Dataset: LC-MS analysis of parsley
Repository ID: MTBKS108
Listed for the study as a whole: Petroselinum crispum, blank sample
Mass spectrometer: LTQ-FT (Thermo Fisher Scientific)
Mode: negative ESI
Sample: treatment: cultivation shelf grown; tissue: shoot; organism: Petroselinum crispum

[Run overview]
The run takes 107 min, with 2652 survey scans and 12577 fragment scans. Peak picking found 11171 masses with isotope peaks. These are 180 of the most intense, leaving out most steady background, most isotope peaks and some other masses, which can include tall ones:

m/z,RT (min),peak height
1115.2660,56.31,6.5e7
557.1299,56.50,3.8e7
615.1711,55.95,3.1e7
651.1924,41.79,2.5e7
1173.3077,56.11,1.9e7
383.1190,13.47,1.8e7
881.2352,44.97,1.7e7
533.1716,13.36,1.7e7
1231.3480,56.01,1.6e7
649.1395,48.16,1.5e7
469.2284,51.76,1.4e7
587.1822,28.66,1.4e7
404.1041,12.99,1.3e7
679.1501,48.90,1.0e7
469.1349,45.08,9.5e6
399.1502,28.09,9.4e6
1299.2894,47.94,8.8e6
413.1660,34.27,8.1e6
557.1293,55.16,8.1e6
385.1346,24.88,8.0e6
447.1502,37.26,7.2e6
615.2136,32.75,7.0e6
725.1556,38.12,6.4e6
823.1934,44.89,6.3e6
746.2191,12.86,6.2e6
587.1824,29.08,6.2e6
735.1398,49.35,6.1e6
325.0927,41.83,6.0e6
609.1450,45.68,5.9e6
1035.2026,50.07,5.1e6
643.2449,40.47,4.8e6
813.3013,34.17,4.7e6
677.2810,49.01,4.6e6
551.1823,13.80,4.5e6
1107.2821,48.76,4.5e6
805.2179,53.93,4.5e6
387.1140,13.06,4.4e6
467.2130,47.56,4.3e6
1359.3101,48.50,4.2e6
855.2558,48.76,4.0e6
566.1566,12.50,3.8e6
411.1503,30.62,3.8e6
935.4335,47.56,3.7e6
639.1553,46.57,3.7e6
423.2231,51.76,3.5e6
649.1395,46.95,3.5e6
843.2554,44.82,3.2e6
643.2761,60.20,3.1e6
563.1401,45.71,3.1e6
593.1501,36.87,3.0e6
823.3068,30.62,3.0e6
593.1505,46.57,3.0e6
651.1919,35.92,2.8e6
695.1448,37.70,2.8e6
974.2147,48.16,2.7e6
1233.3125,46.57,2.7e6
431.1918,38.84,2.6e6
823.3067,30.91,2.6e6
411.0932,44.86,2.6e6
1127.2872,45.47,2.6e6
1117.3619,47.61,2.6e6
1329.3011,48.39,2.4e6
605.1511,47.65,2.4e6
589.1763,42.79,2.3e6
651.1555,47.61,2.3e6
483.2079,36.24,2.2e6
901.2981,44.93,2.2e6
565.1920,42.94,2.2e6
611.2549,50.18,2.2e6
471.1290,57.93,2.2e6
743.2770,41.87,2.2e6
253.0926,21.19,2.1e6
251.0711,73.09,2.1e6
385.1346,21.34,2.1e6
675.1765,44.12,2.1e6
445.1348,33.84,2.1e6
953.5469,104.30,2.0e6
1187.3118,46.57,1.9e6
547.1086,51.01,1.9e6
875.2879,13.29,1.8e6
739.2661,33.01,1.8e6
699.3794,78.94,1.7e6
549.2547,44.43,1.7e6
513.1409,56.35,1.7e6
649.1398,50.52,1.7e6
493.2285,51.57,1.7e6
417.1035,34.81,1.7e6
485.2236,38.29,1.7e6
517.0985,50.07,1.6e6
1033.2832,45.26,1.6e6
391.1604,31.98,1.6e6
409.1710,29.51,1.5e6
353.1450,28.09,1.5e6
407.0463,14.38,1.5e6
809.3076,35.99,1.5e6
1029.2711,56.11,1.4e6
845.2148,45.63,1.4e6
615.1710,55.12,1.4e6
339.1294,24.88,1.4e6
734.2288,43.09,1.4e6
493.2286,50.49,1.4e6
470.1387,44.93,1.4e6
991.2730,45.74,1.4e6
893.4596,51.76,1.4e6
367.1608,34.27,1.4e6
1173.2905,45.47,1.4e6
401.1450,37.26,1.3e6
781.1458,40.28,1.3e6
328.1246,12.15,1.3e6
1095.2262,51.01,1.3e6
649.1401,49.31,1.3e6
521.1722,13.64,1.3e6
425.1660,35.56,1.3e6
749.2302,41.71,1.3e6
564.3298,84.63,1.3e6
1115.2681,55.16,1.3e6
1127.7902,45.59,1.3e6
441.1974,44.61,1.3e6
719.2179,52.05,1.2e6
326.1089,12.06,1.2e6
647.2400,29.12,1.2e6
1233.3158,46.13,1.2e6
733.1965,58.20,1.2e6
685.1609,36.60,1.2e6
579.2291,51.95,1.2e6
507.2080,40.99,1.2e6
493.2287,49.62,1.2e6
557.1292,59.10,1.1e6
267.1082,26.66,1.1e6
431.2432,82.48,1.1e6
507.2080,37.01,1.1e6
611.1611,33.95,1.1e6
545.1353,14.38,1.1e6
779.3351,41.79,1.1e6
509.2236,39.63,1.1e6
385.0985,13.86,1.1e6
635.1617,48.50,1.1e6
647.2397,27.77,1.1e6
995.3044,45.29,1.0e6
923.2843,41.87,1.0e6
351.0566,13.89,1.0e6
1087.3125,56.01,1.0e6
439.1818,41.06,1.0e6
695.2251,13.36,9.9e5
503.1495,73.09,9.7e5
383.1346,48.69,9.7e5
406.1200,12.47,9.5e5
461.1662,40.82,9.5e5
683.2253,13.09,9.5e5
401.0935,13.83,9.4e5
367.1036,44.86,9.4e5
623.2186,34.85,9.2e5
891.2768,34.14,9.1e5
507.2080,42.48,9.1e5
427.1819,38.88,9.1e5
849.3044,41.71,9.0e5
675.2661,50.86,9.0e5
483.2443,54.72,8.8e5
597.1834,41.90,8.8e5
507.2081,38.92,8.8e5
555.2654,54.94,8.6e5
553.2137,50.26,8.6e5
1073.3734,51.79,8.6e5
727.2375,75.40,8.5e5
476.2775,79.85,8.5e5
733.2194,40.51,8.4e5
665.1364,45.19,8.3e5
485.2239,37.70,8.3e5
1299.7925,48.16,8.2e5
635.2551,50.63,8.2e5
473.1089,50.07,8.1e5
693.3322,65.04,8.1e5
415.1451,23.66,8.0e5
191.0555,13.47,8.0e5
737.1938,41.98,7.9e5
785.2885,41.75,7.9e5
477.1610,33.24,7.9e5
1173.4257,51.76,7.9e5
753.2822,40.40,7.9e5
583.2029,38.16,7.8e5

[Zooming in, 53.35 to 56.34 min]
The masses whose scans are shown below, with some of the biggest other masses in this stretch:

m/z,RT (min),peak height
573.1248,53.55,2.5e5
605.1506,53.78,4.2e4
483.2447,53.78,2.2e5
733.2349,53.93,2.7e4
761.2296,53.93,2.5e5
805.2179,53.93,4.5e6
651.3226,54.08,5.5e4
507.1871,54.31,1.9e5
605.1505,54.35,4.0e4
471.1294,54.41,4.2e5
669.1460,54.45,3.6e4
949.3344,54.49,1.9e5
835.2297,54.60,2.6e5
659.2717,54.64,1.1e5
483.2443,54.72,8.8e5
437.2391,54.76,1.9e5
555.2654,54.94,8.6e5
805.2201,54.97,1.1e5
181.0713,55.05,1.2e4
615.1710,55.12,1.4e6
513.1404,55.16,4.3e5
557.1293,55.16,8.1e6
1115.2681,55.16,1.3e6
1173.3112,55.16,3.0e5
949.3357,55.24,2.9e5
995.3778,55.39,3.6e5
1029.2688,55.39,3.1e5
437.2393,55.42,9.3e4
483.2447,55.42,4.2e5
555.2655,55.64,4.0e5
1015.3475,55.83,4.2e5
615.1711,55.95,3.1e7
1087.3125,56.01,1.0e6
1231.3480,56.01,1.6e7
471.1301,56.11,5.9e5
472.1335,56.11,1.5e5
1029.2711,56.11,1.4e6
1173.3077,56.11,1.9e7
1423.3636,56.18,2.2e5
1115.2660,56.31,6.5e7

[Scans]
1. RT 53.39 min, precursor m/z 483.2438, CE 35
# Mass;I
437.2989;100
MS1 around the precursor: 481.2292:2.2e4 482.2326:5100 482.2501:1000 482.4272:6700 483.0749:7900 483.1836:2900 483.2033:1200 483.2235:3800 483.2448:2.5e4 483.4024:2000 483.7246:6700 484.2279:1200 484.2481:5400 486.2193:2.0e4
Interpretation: Tentative composition C21H39O12-. This ion alone may not settle the call. Some main peaks are unassigned, so the spectrum may be mixed.

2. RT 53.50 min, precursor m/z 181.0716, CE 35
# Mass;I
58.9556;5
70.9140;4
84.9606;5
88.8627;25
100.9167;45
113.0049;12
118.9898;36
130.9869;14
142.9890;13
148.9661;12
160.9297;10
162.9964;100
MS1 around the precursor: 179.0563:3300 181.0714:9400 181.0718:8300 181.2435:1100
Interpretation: Tentative composition C6H13O6-. Some main peaks are unassigned, so the spectrum may be mixed. The spectrum may be mixed.

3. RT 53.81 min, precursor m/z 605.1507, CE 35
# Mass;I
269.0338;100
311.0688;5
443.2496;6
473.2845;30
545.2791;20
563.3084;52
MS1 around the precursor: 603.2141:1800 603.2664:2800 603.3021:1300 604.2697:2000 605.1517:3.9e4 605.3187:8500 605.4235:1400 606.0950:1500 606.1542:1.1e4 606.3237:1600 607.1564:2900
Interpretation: Tentative composition C28H29O15-. A better scan would help confirm this. Some main peaks are unassigned, so the spectrum may be mixed.

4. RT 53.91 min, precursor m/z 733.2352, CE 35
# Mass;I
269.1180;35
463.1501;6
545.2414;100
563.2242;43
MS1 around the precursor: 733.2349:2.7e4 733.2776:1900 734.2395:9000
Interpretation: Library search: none. Formula candidates: C36H37N4O13-, score 0.15.

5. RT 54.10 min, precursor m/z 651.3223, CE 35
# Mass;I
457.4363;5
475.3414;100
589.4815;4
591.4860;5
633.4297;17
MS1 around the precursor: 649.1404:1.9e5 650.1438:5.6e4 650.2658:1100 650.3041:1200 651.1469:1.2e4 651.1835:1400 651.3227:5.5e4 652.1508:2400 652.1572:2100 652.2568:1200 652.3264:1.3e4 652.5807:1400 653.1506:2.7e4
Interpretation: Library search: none. Formula candidates: C30H51O15-, score 0.66. Top candidate: [M-H]- of C30H52O15.

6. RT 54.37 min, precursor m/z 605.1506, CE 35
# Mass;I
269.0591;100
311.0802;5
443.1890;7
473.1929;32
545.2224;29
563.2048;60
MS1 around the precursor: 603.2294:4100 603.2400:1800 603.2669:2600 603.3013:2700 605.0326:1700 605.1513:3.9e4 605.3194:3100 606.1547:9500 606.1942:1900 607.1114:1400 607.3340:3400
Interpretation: Tentative composition C28H29O15-. A better scan would help confirm this. Some main peaks are unassigned, so the spectrum may be mixed.

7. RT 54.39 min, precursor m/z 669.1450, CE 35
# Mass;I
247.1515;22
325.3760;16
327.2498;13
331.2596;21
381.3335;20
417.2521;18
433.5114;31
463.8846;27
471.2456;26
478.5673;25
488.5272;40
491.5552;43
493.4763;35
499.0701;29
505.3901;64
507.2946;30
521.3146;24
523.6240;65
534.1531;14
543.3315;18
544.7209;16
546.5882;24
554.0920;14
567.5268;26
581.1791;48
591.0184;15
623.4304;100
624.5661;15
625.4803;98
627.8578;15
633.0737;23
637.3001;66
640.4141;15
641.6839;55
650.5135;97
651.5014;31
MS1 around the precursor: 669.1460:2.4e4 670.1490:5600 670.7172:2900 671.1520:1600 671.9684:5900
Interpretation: Tentative composition C32H29O16-. This ion alone may not settle the call. Some main peaks are unassigned, so the spectrum may be mixed.

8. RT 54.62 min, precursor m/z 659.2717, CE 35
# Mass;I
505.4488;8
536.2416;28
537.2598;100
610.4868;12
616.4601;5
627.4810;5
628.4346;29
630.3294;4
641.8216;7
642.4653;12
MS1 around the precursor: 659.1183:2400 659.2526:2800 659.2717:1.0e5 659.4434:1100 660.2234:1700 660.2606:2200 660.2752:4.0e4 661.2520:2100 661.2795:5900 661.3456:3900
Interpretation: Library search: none. Formula candidates: C35H39N4O9-, score 0.10.

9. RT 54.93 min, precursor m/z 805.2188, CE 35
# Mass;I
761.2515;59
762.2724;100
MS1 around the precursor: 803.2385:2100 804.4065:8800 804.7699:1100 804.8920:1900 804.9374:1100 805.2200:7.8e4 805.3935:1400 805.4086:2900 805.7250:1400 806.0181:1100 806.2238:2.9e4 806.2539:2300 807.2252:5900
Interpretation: Tentative composition C37H41O20-. A better scan would help confirm this. Some main peaks are unassigned, so the spectrum may be mixed.

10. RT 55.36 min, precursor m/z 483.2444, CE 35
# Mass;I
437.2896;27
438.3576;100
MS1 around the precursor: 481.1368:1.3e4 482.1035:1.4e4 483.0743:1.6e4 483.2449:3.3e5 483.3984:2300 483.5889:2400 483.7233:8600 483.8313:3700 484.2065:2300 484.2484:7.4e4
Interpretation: Tentative composition C21H39O12-. This ion alone may not settle the call. Some main peaks are unassigned, so the spectrum may be mixed.

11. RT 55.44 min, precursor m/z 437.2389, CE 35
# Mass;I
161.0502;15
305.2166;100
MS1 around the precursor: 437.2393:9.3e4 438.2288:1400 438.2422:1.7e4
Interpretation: Tentative composition C20H37O10-. A better scan would help confirm this.

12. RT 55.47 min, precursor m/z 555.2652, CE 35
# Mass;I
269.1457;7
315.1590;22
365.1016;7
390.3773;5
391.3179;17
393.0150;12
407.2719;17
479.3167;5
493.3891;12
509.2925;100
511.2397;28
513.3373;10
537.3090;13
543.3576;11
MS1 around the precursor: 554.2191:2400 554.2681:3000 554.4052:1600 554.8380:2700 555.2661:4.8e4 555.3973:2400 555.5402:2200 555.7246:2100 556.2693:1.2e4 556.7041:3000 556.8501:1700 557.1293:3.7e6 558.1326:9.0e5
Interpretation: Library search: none. Formula candidates: C26H43N4O5S2-, score 0.18.

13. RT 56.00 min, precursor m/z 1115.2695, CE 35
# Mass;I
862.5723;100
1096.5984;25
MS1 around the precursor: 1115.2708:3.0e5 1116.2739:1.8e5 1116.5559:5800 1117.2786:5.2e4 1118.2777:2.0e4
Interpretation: Tentative composition C54H51O26-. A better scan would help confirm this. Some main peaks are unassigned, so the spectrum may be mixed.

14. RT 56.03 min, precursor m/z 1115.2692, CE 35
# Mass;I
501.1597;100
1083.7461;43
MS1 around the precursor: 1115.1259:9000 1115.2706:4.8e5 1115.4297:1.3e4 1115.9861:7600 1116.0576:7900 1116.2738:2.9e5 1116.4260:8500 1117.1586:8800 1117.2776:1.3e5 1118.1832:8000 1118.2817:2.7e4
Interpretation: Tentative composition C54H51O26-. A better scan would help confirm this.
Assigned peaks:
- m/z 501.1597 C22H29O13-

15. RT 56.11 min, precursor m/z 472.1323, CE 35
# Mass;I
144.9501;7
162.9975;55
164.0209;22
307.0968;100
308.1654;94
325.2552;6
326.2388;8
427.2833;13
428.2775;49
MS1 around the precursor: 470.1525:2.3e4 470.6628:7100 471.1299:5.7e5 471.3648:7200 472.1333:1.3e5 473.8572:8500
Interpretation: Tentative composition C24H23O10-. What was isolated is the M+1 isotope of that ion.

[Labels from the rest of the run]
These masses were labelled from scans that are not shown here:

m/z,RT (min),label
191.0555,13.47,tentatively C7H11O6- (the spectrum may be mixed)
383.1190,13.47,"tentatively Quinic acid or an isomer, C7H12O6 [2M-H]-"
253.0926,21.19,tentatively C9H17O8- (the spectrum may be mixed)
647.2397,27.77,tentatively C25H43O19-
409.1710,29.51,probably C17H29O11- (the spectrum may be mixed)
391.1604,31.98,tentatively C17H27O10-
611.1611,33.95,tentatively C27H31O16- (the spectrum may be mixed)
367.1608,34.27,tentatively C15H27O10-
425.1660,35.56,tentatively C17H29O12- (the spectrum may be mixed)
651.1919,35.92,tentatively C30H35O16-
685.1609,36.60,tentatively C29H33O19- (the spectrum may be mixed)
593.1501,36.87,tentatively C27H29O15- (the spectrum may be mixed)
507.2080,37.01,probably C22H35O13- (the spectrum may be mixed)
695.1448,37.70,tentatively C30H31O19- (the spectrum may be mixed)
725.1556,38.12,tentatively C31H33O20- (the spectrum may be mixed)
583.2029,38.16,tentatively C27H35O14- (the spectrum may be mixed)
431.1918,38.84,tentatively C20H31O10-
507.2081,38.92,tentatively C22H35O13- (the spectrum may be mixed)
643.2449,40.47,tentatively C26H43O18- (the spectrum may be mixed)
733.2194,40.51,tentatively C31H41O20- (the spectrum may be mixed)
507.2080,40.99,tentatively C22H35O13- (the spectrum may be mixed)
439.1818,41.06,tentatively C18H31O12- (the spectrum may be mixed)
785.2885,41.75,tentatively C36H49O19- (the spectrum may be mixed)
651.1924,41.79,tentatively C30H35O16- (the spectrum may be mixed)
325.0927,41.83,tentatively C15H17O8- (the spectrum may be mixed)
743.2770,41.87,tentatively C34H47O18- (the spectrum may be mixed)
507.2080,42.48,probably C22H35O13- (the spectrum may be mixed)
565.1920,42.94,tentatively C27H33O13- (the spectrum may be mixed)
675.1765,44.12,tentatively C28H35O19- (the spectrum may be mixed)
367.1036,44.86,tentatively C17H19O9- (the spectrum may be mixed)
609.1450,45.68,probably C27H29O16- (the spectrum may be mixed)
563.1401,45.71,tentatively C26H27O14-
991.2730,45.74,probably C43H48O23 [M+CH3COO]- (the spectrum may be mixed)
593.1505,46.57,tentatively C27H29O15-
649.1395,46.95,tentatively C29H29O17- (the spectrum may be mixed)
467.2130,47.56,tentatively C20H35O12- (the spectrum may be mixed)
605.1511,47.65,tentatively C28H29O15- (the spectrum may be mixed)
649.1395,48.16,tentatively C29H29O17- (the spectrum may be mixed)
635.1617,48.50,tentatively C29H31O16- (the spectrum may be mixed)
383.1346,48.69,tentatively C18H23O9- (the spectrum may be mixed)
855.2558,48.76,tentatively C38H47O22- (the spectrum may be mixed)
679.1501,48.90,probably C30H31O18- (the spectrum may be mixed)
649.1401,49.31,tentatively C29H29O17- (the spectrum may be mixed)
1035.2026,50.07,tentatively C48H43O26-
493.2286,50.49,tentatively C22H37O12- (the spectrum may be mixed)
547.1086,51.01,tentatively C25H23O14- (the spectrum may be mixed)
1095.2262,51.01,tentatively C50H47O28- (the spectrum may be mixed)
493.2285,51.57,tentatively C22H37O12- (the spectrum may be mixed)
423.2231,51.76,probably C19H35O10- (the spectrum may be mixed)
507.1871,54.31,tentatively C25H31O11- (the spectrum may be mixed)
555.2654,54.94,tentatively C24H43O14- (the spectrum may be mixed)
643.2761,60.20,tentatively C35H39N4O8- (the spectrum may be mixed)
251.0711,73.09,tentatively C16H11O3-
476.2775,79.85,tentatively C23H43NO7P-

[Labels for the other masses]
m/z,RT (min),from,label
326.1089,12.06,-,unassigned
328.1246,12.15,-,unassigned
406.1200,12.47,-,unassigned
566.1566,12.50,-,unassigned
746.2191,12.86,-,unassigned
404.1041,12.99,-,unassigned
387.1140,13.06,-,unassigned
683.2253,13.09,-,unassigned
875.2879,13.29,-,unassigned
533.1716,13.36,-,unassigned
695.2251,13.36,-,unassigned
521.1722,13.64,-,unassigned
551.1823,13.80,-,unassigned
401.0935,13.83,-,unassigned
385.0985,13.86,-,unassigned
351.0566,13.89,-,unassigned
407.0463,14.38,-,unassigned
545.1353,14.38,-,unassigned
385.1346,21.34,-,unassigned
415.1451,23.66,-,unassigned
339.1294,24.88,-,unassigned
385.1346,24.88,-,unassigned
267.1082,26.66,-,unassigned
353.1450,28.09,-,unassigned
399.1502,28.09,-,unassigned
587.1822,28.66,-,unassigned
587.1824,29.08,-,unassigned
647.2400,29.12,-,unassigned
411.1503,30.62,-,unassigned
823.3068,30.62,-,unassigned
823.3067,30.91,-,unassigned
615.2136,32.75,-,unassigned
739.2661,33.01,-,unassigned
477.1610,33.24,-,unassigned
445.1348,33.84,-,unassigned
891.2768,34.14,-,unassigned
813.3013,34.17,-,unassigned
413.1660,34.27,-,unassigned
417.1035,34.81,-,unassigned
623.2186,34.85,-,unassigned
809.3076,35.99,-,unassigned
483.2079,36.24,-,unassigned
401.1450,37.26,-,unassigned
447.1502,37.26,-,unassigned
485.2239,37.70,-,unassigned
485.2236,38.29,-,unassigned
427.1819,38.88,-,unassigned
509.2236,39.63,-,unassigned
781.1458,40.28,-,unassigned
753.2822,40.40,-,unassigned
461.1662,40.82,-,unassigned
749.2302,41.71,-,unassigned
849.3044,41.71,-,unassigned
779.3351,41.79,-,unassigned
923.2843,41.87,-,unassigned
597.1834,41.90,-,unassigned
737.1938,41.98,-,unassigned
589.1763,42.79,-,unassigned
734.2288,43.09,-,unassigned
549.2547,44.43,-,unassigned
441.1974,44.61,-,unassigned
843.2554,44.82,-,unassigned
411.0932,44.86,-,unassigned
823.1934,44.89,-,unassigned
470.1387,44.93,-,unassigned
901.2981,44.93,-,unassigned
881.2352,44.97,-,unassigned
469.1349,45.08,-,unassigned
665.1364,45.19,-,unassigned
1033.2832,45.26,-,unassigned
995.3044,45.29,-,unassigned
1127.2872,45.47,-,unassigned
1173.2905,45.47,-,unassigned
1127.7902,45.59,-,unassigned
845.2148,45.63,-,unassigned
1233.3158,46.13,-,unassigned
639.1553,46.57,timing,probably [M+HCOO]- of the molecule that gives 593.1505 (tentatively C27H30O15)
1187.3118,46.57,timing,probably [2M-H]- of the molecule that gives 593.1505 (tentatively C27H30O15)
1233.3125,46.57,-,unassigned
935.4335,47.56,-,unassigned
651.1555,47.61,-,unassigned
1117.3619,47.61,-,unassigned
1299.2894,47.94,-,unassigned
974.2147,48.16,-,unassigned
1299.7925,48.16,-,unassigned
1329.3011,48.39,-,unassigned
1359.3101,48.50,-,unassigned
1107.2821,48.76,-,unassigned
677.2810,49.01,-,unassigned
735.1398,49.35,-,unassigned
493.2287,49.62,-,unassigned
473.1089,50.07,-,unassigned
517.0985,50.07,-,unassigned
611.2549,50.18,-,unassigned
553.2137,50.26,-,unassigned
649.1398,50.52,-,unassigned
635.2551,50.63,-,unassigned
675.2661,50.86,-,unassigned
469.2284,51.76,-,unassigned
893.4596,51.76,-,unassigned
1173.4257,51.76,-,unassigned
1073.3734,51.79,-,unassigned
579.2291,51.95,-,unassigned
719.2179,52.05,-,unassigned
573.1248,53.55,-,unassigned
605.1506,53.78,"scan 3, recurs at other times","tentatively C28H29O15- (the spectrum may be mixed) (perhaps background, or a peak's tail)"
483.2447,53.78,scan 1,tentatively C21H39O12- (the spectrum may be mixed)
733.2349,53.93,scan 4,unassigned
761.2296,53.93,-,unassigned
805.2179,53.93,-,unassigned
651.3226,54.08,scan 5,unassigned
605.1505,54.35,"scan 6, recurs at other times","tentatively C28H29O15- (the spectrum may be mixed) (perhaps background, or a peak's tail)"
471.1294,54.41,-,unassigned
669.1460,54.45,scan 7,tentatively C32H29O16- (the spectrum may be mixed)
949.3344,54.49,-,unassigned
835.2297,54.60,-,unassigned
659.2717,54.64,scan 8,unassigned
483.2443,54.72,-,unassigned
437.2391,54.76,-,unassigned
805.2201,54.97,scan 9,tentatively C37H41O20- (the spectrum may be mixed)
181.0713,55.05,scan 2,tentatively C6H13O6- (the spectrum may be mixed)
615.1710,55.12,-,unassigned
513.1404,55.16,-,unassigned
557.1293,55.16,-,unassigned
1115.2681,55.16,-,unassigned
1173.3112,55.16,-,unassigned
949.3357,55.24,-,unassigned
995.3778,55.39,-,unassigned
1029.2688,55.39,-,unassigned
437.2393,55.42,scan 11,tentatively C20H37O10-
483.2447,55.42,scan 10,tentatively C21H39O12- (the spectrum may be mixed)
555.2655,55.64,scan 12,unassigned
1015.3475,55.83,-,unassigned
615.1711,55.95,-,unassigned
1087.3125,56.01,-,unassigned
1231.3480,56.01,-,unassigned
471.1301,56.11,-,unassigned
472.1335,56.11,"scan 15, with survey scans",probably an isotope peak of 471.1301
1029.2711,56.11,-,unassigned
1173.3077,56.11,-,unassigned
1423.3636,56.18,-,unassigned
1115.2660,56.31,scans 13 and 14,tentatively C54H51O26- (the spectrum may be mixed)
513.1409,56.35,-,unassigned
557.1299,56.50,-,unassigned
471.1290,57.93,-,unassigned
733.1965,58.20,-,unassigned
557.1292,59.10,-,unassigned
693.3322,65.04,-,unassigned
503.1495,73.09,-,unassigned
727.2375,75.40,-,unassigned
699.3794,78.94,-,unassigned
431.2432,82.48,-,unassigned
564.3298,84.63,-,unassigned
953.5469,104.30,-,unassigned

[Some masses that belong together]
- At 46.57 min, 3 masses probably come from one molecule, C27H30O15: 593.1505 [M-H]-, 639.1553 [M+HCOO]- and 1187.3118 [2M-H]-.